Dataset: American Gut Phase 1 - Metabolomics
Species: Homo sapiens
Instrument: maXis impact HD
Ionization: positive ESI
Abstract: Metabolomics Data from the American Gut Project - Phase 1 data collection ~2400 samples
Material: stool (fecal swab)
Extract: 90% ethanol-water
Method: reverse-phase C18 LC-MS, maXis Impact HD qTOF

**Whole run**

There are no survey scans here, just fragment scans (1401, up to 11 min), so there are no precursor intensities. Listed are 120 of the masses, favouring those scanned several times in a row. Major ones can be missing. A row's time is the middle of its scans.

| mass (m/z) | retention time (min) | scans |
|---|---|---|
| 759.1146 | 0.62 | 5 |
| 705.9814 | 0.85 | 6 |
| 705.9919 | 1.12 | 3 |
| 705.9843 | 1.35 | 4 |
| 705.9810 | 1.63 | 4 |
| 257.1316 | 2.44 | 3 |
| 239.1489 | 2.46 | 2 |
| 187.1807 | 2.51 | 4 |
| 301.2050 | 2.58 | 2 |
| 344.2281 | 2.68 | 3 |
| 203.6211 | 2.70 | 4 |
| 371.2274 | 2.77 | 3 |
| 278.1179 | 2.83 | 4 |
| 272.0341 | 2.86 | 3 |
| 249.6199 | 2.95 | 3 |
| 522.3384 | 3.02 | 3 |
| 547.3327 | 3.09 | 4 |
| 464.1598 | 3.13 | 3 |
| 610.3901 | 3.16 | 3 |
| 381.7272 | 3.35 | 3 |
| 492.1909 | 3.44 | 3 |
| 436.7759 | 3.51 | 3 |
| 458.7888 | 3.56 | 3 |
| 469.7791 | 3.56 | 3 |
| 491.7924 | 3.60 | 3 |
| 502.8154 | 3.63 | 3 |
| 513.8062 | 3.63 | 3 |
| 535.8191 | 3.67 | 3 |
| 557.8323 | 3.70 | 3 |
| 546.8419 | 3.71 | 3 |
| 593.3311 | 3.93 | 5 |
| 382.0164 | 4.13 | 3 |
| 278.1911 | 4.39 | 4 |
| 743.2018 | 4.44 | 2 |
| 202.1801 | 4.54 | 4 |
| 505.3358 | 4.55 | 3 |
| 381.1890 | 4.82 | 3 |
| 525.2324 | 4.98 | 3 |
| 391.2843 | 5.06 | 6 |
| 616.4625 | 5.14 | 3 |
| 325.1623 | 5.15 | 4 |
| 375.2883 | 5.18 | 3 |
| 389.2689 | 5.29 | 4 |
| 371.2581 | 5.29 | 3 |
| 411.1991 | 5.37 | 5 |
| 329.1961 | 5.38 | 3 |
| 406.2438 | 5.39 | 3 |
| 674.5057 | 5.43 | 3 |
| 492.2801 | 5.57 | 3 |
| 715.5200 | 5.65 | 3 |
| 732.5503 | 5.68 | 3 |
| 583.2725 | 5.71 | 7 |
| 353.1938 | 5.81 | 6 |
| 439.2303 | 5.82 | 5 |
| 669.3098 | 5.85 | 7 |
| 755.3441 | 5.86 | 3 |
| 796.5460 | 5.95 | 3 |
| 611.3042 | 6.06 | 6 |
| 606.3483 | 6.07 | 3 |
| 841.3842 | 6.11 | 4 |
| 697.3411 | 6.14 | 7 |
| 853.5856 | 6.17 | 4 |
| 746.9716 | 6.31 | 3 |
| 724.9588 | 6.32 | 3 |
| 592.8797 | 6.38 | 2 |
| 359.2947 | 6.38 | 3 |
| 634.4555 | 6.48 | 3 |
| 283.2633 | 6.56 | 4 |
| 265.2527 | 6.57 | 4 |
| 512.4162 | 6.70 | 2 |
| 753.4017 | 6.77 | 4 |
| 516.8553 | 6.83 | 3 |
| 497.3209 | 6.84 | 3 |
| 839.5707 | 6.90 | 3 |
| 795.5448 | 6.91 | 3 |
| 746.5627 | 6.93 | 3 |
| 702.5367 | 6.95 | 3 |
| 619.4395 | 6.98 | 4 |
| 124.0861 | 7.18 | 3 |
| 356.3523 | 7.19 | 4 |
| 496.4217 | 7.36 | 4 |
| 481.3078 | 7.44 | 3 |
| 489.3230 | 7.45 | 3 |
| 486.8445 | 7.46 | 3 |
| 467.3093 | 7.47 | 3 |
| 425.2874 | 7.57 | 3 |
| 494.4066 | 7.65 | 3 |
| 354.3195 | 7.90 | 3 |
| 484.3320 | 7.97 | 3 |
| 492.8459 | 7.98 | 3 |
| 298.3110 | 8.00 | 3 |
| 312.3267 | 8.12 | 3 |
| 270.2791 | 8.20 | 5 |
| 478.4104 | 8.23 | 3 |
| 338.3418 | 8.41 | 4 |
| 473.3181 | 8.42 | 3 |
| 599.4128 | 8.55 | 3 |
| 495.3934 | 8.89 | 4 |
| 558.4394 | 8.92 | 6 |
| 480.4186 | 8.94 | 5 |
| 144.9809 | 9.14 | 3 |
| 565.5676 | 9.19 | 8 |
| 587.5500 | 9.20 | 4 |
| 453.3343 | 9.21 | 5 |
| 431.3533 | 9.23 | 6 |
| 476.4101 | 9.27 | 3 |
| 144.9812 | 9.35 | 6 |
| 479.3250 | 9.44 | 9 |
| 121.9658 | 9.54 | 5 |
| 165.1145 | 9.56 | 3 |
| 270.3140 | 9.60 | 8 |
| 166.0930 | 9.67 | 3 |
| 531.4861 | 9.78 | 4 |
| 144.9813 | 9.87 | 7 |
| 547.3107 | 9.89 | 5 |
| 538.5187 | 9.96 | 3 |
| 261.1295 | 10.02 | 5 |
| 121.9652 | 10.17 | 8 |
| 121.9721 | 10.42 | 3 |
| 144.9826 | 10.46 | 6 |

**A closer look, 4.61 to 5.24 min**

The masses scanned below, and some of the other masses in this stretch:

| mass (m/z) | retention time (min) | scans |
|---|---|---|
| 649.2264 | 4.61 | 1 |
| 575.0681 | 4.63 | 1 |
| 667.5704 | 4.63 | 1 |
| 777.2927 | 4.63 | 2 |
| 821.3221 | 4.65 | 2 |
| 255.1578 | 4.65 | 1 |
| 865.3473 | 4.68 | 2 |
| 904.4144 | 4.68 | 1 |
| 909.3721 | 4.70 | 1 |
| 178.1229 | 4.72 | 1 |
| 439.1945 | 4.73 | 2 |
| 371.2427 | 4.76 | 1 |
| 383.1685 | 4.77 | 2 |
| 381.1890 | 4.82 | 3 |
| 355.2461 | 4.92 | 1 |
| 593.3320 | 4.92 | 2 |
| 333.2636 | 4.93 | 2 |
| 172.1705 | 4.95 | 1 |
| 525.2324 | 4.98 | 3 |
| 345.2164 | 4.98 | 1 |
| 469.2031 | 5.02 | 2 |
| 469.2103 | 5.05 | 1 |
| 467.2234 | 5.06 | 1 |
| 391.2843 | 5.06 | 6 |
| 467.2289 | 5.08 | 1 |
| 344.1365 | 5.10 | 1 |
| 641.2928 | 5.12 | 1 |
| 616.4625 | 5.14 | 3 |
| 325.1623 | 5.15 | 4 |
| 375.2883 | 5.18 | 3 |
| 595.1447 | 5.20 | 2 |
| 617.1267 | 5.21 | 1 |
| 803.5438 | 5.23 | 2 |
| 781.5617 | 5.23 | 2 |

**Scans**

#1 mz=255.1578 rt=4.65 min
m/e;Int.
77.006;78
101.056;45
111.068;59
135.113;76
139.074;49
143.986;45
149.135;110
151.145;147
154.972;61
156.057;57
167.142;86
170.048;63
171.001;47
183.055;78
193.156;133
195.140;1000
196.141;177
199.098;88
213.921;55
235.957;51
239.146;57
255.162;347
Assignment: Tentative composition C14H23O4+. A better scan would help confirm this.

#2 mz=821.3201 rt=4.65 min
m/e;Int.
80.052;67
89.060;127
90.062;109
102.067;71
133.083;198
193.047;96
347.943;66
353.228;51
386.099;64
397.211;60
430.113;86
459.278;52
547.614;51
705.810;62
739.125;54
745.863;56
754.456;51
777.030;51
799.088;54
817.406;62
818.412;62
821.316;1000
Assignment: Low-mass fragments fit 89.060 C4H9O2+. Often a marker: 89.060 (polyethylene glycol unit); isomers are possible. Formula: undetermined. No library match.

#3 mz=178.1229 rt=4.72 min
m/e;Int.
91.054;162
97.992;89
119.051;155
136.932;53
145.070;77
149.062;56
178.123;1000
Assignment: Composition C11H16NO+; not identified further.

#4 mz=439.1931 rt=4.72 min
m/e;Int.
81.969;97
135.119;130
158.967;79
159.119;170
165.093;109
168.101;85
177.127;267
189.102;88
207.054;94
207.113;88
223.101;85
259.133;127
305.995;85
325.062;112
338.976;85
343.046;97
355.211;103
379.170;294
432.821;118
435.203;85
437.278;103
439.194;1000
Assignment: Tentative composition C20H32NaO9+. A better scan would help confirm this.

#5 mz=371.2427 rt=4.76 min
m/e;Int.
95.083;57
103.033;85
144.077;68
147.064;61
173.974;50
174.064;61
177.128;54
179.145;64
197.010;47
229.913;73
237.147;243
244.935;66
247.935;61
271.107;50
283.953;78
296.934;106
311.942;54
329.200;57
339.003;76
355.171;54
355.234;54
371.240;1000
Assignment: Tentative composition C20H35O6+.

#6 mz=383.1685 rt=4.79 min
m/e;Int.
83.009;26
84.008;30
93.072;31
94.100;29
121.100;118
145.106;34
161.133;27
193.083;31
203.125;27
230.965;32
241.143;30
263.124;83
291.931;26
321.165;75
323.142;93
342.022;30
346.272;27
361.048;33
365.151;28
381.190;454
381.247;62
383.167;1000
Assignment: Tentative composition C17H28NaO8+. A better scan would help confirm this.

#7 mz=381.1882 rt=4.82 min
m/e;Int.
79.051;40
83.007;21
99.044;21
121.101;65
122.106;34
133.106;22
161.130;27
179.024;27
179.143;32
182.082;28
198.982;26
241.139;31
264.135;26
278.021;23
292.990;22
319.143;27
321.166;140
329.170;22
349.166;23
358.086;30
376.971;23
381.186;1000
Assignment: Tentative composition C18H30NaO7+.

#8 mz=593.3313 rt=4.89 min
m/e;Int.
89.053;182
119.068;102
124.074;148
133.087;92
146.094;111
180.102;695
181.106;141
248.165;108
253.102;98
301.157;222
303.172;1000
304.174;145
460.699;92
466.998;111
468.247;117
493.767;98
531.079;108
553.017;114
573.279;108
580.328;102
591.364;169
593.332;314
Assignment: Ion C33H45N4O6+, likely [M+H]+ of C33H44N4O6; structure open. Class: Tetrapyrroles and derivatives.
Chance of each structure for C33H44N4O6 [M+H]+: 46% Urobilinogen, CCC1=C(C)C(Cc2[nH]c(Cc3[nH]c(CC4NC(=O)C(C)=C4CC)c(C)c3CCC(=O)O)c(CCC(=O)O)c2C)NC1=O | 54% none of these
Peak formulas, by exact mass: 124.074 C5H8N4+• | 180.102 C10H14NO2+ | 248.165 C15H22NO2+ | 253.102 C20H13+ | 301.157 C22H21O+ | 468.247 C26H34N3O5+ | 580.328 C32H44N4O6+• | 593.332 C33H45N4O6+ precursor

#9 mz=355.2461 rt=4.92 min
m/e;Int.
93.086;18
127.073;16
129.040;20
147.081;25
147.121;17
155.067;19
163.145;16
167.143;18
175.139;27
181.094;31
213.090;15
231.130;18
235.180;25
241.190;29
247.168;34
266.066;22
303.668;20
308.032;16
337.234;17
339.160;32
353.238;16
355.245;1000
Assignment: Composition C18H36NaO5+; not identified further. This ion alone may not settle the call.

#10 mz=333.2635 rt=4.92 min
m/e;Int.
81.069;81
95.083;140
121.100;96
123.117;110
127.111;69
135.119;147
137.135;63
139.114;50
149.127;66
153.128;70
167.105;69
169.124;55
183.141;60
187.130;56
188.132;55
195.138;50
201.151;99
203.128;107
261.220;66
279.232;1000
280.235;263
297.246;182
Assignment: Composition C18H37O5+; not identified further. A better scan would help confirm this.
Chance of each structure for C18H36O5 [M+H]+: 7% 9,10,12-trihydroxyoctadecanoic acid, CCCCCCC(O)CC(O)C(O)CCCCCCCC(=O)O | 6% Isophloionolic acid, O=C(O)CCCCCCCC(O)C(O)CCCCCCCCO | 4% 9,10,13-trihydroxystearic acid, CCCCCC(O)CCC(O)C(O)CCCCCCCC(=O)O | 83% none of these
Peak formulas, by exact mass: 123.117 C9H15+ | 127.111 C8H15O+ | 153.128 C10H17O+ | 167.105 C10H15O2+ | 203.128 C10H19O4+ | 261.220 C18H29O+ | 279.232 C18H31O2+ (loss of 3 H2O)

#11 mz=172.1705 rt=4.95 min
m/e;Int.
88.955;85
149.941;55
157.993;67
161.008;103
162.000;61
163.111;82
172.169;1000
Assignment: Tentative composition C10H22NO+. A better scan would help confirm this.

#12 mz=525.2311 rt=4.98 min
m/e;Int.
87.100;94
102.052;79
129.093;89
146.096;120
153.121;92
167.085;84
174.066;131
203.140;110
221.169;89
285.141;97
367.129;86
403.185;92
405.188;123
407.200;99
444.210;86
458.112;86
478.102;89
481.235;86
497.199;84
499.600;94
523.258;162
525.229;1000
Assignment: Tentative composition C24H38NaO11+. A better scan would help confirm this.

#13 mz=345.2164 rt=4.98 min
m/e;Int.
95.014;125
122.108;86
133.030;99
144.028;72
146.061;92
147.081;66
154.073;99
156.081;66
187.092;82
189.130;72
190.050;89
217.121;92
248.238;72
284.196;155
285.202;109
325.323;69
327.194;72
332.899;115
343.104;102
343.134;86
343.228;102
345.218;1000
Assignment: Composition C20H29N2O3+; not identified further. A better scan would help confirm this.

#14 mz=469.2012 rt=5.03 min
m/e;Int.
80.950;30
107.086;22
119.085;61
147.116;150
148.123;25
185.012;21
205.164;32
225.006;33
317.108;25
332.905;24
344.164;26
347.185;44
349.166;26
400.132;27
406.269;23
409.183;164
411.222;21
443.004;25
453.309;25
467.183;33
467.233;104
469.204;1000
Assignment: Tentative composition C21H34NaO10+. A better scan would help confirm this.

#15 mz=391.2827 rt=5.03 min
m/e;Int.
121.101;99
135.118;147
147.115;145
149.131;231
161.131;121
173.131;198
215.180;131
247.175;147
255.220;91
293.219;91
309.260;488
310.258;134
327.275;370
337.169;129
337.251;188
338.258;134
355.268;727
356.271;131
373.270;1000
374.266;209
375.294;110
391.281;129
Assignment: Composition C24H39O4+; not identified further.

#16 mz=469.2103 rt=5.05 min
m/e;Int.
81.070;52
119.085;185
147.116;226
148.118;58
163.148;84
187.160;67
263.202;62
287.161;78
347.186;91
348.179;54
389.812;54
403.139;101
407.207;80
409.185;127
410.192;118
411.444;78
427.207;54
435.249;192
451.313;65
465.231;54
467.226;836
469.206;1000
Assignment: Low-mass fragments fit 163.148 C12H19+, 147.116 C11H15+, 119.085 C9H11+, 81.070 C6H9+. Formula: undetermined. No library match.

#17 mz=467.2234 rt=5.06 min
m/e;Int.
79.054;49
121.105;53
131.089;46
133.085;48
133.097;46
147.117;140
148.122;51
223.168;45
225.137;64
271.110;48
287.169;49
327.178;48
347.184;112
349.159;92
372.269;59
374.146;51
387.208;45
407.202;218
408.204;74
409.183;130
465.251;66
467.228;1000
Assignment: Precursor loses C2H4O2 to 407.202. Low-mass fragments fit 147.117 C11H15+, 79.054 C6H7+. Formula: undetermined. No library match.

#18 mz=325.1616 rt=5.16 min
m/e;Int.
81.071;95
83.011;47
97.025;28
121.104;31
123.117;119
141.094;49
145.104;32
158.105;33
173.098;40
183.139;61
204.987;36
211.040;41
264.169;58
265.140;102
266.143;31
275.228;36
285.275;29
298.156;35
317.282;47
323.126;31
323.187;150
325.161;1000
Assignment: Tentative composition C15H26NaO6+. A better scan would help confirm this.

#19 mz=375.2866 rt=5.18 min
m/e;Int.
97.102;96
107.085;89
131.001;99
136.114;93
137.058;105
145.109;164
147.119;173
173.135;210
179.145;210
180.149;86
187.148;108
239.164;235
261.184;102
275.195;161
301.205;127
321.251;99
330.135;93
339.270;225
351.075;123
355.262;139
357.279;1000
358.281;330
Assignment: Composition C24H39O3+; not identified further. A better scan would help confirm this.

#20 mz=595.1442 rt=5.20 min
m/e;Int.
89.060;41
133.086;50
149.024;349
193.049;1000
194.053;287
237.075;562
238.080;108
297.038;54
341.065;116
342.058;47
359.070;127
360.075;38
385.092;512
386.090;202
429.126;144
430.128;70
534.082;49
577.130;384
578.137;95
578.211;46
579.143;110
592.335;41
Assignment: Tentatively O=C(O)c1ccc(C(=O)OCCOC(=O)c2ccc(C(=O)OCCOC(=O)c3ccc(C(=O)OCCO)cc3)cc2)cc1 (C30H26O13, [M+H]+).
Chance of each structure for C30H26O13 [M+H]+: 58% O=C(O)c1ccc(C(=O)OCCOC(=O)c2ccc(C(=O)OCCOC(=O)c3ccc(C(=O)OCCO)cc3)cc2)cc1 | 42% none of these
Peak formulas, by exact mass: 89.060 C4H9O2+ | 149.024 C8H5O3+ | 193.049 C10H9O4+ | 237.075 C12H13O5+ | 297.038 C16H9O6+ | 341.065 C18H13O7+ | 385.092 C20H17O8+ | 577.130 C30H25O12+ (loss of H2O)

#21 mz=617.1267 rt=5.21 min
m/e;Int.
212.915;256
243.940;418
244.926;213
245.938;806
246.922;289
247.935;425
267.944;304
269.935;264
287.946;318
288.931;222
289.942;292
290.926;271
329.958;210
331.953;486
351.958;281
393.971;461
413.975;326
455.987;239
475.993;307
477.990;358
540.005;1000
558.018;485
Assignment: Appears at about the same time as scan 20, and the two masses fit one molecule, C30H26O13, as [M+H]+ there and [M+Na]+ here. The ion is then C30H26NaO13+.

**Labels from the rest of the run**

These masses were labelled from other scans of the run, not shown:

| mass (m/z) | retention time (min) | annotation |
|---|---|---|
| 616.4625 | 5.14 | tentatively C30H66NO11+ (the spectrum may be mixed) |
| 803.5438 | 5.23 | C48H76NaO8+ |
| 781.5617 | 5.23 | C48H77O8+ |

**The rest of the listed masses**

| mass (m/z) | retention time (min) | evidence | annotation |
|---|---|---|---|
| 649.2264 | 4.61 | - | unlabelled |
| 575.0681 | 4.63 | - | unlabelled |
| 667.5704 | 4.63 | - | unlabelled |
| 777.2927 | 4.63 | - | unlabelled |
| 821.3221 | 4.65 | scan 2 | unlabelled |
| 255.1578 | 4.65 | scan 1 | tentatively C14H23O4+ |
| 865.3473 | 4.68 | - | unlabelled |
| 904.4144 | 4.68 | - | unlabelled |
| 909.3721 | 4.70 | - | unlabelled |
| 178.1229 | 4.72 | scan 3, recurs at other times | probably C11H16NO+ (perhaps background, or a peak's tail) |
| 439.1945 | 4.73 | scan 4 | tentatively C20H32NaO9+ |
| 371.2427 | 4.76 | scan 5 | tentatively C20H35O6+ |
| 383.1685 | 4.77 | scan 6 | tentatively C17H28NaO8+ |
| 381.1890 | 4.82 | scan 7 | tentatively C18H30NaO7+ |
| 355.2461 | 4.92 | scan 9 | probably C18H36NaO5+ |
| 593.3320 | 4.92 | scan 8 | probably C33H44N4O6 [M+H]+ |
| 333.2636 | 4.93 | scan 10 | probably C18H37O5+ |
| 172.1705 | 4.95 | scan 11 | tentatively C10H22NO+ |
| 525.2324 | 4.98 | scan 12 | tentatively C24H38NaO11+ |
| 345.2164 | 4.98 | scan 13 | probably C20H29N2O3+ |
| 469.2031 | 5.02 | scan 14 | tentatively C21H34NaO10+ |
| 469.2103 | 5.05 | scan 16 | unlabelled |
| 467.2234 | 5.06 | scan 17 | unlabelled |
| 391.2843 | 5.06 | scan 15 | probably C24H39O4+ |
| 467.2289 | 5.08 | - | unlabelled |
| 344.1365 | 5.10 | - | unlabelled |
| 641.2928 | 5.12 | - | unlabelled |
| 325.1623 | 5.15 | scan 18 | tentatively C15H26NaO6+ |
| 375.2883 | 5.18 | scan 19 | probably C24H39O3+ |
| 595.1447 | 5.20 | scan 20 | tentatively O=C(O)c1ccc(C(=O)OCCOC(=O)c2ccc(C(=O)OCCOC(=O)c3ccc(C(=O)OCCO)cc3)cc2)cc1, C30H26O13 [M+H]+, usually a lab contaminant |
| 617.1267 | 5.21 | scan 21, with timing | probably [M+Na]+ of the molecule that gives 595.1447 (C30H26O13), usually a lab contaminant |

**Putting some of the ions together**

- At 5.20 min, 2 masses probably come from one molecule, tentatively O=C(O)c1ccc(C(=O)OCCOC(=O)c2ccc(C(=O)OCCOC(=O)c3ccc(C(=O)OCCO)cc3)cc2)cc1 (C30H26O13), usually a lab contaminant: 595.1447 [M+H]+ and 617.1267 [M+Na]+.